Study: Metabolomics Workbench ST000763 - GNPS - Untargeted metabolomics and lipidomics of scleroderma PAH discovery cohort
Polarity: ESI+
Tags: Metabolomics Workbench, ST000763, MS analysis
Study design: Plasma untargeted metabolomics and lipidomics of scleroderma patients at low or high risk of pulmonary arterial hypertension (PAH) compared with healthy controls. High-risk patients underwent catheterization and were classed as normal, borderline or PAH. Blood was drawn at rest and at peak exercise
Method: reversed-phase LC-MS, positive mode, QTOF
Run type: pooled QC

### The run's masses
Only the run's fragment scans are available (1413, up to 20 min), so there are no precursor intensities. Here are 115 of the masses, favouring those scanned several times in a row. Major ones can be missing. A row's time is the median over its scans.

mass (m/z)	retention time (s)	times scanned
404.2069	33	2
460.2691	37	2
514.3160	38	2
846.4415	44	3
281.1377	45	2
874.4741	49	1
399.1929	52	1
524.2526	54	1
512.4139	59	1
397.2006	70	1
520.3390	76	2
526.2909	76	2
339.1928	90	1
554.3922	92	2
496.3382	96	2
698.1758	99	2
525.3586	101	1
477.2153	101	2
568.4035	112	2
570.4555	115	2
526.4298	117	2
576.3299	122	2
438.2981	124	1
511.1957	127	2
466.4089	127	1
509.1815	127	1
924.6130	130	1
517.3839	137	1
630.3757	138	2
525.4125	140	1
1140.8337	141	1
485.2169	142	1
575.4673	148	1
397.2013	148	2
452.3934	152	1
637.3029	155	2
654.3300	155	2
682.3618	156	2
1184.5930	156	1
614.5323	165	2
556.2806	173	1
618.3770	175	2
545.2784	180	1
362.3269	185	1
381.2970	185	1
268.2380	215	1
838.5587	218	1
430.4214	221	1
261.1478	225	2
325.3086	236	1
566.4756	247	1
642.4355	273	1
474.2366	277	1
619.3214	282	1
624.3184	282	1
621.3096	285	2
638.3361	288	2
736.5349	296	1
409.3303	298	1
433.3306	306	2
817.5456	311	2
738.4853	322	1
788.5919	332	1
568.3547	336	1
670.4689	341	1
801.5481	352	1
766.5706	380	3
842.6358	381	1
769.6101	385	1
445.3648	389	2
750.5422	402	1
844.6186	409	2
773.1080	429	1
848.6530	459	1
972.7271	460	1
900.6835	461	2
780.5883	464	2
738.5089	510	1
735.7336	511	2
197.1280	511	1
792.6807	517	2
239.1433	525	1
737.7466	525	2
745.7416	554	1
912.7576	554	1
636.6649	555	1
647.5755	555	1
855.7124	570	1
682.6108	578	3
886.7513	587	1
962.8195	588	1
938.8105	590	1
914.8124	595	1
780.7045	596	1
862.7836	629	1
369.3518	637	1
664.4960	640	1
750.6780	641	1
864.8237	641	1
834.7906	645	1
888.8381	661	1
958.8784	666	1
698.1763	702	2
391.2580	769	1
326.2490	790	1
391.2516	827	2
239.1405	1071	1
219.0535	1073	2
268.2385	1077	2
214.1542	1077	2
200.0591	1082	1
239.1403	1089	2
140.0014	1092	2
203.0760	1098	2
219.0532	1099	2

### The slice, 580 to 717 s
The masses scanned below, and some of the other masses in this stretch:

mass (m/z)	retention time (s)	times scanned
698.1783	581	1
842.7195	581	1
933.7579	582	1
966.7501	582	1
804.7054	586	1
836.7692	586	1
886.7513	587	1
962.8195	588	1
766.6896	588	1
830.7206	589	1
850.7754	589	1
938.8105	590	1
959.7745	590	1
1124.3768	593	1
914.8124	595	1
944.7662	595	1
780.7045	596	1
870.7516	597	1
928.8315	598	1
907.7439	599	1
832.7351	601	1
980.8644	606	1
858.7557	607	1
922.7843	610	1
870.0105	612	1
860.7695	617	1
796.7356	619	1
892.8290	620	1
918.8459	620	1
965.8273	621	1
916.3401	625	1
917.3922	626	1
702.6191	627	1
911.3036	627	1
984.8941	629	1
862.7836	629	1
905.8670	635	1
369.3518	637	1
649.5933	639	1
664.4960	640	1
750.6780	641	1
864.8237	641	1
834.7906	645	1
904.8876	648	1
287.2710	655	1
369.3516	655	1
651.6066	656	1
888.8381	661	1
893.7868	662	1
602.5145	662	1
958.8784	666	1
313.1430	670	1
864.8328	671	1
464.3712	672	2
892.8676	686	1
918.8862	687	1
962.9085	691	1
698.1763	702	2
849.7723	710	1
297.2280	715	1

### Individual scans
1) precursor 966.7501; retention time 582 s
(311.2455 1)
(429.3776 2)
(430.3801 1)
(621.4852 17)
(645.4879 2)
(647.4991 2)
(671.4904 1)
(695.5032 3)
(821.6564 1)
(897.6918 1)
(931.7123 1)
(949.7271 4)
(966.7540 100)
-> [M+NH4]+ of TG 60:13, C63H96O6 (rule-based lipid annotation). Sum composition; the individual chains are not resolved.
Peaks:
- 966.7540 C63H100NO6+ precursor
- 949.7271 C63H97O6+
- 931.7123 C63H95O5+
- 897.6918 C59H93O6+
- 821.6564 C60H85O+
- 695.5032 C47H67O4+
- 645.4879 C43H65O4+
- 621.4852 C41H65O4+

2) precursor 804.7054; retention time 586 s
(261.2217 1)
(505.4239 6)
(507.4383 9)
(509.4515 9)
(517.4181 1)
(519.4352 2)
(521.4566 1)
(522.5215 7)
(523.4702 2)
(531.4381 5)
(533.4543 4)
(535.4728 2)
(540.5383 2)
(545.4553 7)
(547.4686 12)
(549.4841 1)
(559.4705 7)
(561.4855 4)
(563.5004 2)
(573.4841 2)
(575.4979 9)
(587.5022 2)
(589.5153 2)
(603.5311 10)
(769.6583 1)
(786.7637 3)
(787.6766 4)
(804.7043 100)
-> Composition C50H94NO6+; not identified further. Estimated probability 0.98. Likely class: Glycerolipids.
Peaks:
- 804.7043 C50H94NO6+ precursor
- 787.6766 C50H91O6+
- 603.5311 C39H71O4+
- 587.5022 C38H67O4+
- 563.5004 C36H67O4+
- 561.4855 C36H65O4+
- 559.4705 C36H63O4+
- 545.4553 C35H61O4+
- 540.5383 C34H70NO3+
- 535.4728 C34H63O4+
- 533.4543 C34H61O4+
- 531.4381 C34H59O4+
- 523.4702 C33H63O4+
- 522.5215 C34H68NO2+
- 521.4566 C33H61O4+
- 507.4383 C32H59O4+
- 505.4239 C32H57O4+
- 261.2217 C18H29O+

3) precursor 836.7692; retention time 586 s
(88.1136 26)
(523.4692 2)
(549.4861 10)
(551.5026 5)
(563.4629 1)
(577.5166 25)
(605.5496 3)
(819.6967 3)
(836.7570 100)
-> Composition C52H102NO6+; not identified further. Estimated probability 0.99. Likely class: Glycerolipids.
Peaks:
- 605.5496 C39H73O4+
- 577.5166 C37H69O4+
- 551.5026 C35H67O4+
- 549.4861 C35H65O4+
- 523.4692 C33H63O4+

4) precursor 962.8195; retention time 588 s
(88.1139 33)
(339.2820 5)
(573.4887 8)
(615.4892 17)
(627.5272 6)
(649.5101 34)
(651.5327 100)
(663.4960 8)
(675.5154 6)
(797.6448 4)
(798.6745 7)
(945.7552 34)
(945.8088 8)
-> Tentative composition C62H108NO6+. Estimated probability 0.57.
Peaks:
- 663.4960 C43H67O5+
- 651.5327 C43H71O4+
- 649.5101 C42H67NO4+•
- 615.4892 C38H65NO5+•
- 573.4887 C37H65O4+

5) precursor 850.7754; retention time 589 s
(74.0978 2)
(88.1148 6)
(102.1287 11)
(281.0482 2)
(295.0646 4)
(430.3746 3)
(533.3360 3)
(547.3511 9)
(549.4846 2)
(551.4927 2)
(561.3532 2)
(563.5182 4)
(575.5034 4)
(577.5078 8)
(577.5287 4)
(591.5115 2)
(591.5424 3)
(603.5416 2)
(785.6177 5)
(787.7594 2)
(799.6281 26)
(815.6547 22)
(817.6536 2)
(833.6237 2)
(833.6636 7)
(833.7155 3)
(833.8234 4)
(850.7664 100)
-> Tentative composition C53H102NO6+. The selected precursor is its M+2 isotope peak.

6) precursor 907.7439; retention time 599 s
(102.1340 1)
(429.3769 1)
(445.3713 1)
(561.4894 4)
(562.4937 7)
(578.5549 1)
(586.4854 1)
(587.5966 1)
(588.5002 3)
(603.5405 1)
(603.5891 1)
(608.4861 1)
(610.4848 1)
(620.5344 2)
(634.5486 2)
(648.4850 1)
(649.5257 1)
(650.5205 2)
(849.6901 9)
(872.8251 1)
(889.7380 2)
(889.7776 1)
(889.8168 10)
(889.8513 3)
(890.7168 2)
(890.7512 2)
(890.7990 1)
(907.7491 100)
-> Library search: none. No formula scored well. Losses from the precursor: NH3 to 890.7168, H2O to 889.7380.

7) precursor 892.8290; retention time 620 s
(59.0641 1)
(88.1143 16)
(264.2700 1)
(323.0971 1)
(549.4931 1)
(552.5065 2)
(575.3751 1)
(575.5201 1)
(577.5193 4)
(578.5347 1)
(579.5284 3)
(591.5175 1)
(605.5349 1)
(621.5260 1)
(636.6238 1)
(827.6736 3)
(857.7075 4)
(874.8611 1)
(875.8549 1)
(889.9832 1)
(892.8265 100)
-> Tentative composition C56H110NO6+. A better scan would help confirm this.

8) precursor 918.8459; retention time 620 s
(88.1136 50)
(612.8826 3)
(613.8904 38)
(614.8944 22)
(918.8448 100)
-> Tentative composition C58H112NO6+. A better scan would help confirm this.

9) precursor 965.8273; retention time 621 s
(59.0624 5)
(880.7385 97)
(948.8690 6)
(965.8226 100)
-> Tentative composition C61H109N2O6+. Another ion of the same compound would help confirm this. Estimated probability 0.87.
Peaks:
- 965.8226 C61H109N2O6+ precursor
- 880.7385 C56H98NO6+

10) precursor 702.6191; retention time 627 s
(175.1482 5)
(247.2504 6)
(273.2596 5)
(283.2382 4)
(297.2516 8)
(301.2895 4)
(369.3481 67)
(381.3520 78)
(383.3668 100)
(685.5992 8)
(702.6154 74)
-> Tentatively SE 28:1/20:5, CCC=CCC=CCC=CCC=CCC=CCCCC(=O)OC1CCC2(C)C(=CCC3C2CCC2(C)C(C(C)CCC(C)C(C)C)CCC32)C1 or a related isomer (C48H76O2, [M+NH4]+). Estimated probability 0.54. Likely class: Steroids and steroid derivatives.
Peaks:
- 702.6154 C48H80NO2+ precursor
- 383.3668 C28H47+
- 381.3520 C28H45+
- 301.2895 C22H37+
- 273.2596 C20H33+
- 175.1482 C13H19+

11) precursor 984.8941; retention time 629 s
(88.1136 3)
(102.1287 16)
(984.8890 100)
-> Tentative composition C63H118NO6+. Estimated probability 0.83. Likely class: Glycerolipids. A better scan would help confirm this.

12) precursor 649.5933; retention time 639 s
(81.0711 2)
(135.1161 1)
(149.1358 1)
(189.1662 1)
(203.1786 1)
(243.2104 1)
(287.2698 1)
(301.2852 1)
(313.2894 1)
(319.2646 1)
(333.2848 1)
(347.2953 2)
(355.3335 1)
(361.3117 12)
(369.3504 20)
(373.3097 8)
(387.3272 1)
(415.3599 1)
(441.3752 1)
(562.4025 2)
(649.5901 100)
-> A weak lead: CE 18:2, C45H76O2, [M+H]+. Estimated probability 0.56.
Peaks:
- 649.5901 C45H77O2+ precursor
- 441.3752 C30H49O2+
- 415.3599 C28H47O2+
- 387.3272 C26H43O2+
- 373.3097 C25H41O2+
- 369.3504 C27H45+
- 361.3117 C24H41O2+
- 347.2953 C23H39O2+
- 319.2646 C21H35O2+
- 313.2894 C23H37+
- 243.2104 C18H27+
- 203.1786 C15H23+
- 135.1161 C10H15+

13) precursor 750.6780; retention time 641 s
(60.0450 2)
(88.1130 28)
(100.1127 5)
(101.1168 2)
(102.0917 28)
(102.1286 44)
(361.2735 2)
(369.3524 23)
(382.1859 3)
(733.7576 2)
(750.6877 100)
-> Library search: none. Candidate ion formulas, none certain: C50H88NO3+ 0.24. Small ions: 102.1286 C6H16N+, 100.1127 C6H14N+, 88.1130 C5H14N+, 60.0450 C2H6NO+.

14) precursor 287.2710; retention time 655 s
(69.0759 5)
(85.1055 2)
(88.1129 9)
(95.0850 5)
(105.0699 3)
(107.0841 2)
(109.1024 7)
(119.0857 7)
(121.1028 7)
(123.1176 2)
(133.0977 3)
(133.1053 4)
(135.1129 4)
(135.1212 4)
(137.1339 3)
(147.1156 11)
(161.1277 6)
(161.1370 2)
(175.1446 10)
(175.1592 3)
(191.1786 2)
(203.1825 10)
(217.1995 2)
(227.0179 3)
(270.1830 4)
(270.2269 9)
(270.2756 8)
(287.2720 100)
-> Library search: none. No formula scored well. Small ions: 123.1176 C9H15+, 95.0850 C7H11+, 88.1129 C5H14N+.

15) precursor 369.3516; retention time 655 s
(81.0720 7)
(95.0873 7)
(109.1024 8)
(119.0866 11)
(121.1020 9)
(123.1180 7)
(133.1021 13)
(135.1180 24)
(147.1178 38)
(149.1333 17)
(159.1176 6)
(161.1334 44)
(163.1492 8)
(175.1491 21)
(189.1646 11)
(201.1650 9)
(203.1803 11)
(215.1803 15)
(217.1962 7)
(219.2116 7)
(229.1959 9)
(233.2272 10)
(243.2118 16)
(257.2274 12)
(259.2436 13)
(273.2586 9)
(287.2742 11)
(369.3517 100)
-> Tentatively Cholesterol, CC(C)CCCC(C)C1CCC2C3CC=C4CC(O)CCC4(C)C3CCC12C or a related isomer (C27H46O, [M+H-H2O]+). Estimated probability 0.61. Likely class: Steroids and steroid derivatives.
Possible structures for C27H46O [M+H-H2O]+ (probability):
- Cholesterol, CC(C)CCCC(C)C1CCC2C3CC=C4CC(O)CCC4(C)C3CCC12C, p=0.40
- none of these, p=0.60
Peaks:
- 369.3517 C27H45+ precursor
- 287.2742 C21H35+
- 273.2586 C20H33+
- 259.2436 C19H31+
- 257.2274 C19H29+
- 243.2118 C18H27+
- 233.2272 C17H29+
- 229.1959 C17H25+
- 219.2116 C16H27+
- 217.1962 C16H25+
- 215.1803 C16H23+
- 203.1803 C15H23+
- 201.1650 C15H21+
- 189.1646 C14H21+
- 175.1491 C13H19+
- 163.1492 C12H19+
- 161.1334 C12H17+
- 159.1176 C12H15+
- 149.1333 C11H17+
- 147.1178 C11H15+
- 133.1021 C10H13+
- 121.1020 C9H13+
- 119.0866 C9H11+

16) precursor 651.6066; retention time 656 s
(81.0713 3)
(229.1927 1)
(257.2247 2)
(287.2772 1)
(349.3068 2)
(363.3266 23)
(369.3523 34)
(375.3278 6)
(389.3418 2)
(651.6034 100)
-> A weak lead: CE 18:1, C45H78O2, [M+H]+. Estimated probability 0.60.
Peaks:
- 651.6034 C45H79O2+ precursor
- 389.3418 C26H45O2+
- 375.3278 C25H43O2+
- 369.3523 C27H45+
- 363.3266 C24H43O2+

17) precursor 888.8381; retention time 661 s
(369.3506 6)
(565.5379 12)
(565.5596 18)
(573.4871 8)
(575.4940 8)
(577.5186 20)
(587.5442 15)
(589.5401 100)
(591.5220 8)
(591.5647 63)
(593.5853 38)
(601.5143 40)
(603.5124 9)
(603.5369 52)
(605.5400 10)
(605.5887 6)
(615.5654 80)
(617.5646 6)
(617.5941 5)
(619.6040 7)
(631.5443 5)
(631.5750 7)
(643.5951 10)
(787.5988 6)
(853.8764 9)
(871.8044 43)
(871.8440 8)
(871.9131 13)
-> Composition C57H110NO5+; not identified further. A better scan would help confirm this.

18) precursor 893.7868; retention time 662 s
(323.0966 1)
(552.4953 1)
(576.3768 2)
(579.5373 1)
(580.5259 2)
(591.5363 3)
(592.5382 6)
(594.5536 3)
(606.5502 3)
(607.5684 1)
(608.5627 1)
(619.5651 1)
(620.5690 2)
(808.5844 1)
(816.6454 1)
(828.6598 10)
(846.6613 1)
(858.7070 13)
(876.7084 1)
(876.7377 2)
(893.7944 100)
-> Tentative composition C57H106NaO5+. Another ion of the same compound would help confirm this.

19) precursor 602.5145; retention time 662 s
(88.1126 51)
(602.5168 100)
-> Tentative composition C38H68NO4+. A better scan would help confirm this. Estimated probability 0.67.
Peaks:
- 602.5168 C38H68NO4+ precursor
- 88.1126 C5H14N+

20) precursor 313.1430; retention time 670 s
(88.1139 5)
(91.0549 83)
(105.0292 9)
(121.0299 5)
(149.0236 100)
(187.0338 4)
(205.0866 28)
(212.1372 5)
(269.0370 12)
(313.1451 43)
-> Tentative composition C19H21O4+. The call may need more than this one scan. Estimated probability 0.66.
Possible structures for C19H20O4 [M+H]+ (probability):
- Benzyl butyl phthalate, CCCCOC(=O)c1ccccc1C(=O)OCc1ccccc1, p=0.55
- none of these, p=0.45
Peaks:
- 313.1451 C19H21O4+ precursor
- 205.0866 C12H13O3+
- 149.0236 C8H5O3+
- 91.0549 C7H7+

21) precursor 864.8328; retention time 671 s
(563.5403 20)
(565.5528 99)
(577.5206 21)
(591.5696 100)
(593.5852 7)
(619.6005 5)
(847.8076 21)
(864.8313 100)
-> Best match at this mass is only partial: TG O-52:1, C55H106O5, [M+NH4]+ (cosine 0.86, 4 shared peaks). No formula scored well. Losses from the precursor: NH3 to 847.8076.

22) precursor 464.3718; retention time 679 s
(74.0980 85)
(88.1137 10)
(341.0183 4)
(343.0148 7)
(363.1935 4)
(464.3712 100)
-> Tentative composition C28H50NO4+. A better scan would help confirm this.

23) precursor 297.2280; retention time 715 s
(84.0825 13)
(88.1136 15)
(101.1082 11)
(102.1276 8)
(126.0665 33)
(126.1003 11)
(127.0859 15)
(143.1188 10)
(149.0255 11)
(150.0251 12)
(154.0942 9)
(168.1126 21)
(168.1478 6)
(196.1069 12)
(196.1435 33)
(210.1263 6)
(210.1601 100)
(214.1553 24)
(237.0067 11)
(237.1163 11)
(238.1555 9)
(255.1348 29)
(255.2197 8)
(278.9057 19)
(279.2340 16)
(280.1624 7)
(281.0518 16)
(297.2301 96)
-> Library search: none. Candidate ion formulas, none certain: C15H29N4O2+ 0.71. If right, neutral C15H28N4O2, [M+H]+. Assuming C15H29N4O2+: assigned product ions: 238.1555 C12H20N3O2+, 214.1553 C10H20N3O2+, 210.1601 C11H20N3O+, 196.1435 C10H18N3O+, 196.1069 C9H14N3O2+, 168.1126 C8H14N3O+, 143.1188 C7H15N2O+, 127.0859 C6H11N2O+, 126.0665 C5H8N3O+, 102.1276 C6H16N+, 101.1082 C5H13N2+.

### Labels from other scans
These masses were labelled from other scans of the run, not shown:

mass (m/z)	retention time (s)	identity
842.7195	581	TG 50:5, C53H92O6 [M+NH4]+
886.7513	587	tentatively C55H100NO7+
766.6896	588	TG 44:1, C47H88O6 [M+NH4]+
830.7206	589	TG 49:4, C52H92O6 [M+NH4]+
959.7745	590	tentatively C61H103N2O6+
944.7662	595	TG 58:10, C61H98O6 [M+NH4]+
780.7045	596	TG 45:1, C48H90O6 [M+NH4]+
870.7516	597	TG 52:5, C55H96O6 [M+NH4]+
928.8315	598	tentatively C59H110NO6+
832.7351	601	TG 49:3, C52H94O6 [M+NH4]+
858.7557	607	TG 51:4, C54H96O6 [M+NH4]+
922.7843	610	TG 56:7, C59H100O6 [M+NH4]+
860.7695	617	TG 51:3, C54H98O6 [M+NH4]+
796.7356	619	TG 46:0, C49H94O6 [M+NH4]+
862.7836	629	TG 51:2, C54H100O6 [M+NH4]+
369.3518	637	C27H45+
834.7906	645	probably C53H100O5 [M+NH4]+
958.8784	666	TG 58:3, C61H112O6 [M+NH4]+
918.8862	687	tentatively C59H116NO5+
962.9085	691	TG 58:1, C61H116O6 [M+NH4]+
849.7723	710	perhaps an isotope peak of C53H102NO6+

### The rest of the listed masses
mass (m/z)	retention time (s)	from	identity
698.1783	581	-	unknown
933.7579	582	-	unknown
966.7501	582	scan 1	TG 60:13, C63H96O6 [M+NH4]+
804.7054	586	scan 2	C50H94NO6+
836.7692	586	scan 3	C52H102NO6+
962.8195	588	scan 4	tentatively C62H108NO6+
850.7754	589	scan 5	perhaps an isotope peak of C53H102NO6+
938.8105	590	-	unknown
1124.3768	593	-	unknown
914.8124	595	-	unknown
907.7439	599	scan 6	unknown
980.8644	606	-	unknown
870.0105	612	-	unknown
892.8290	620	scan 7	tentatively C56H110NO6+
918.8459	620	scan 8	tentatively C58H112NO6+
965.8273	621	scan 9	tentatively C61H109N2O6+
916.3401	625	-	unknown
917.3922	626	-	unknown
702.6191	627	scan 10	tentatively SE 28:1/20:5 or an isomer, C48H76O2 [M+NH4]+
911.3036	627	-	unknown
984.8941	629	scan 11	tentatively C63H118NO6+
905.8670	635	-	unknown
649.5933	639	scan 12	tentatively CE 18:2, C45H76O2 [M+H]+
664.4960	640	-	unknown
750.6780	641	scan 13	unknown
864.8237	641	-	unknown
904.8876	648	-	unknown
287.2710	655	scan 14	unknown
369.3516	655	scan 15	tentatively Cholesterol or an isomer, C27H46O [M+H-H2O]+
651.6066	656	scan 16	tentatively CE 18:1, C45H78O2 [M+H]+
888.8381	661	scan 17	probably C57H110NO5+
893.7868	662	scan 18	tentatively C57H106NaO5+
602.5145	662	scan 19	tentatively C38H68NO4+
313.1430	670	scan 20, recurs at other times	tentatively C19H21O4+ (perhaps background, or a peak's tail)
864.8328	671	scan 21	unknown
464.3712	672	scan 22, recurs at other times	tentatively C28H50NO4+ (perhaps background, or a peak's tail)
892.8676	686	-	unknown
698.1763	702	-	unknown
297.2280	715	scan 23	unknown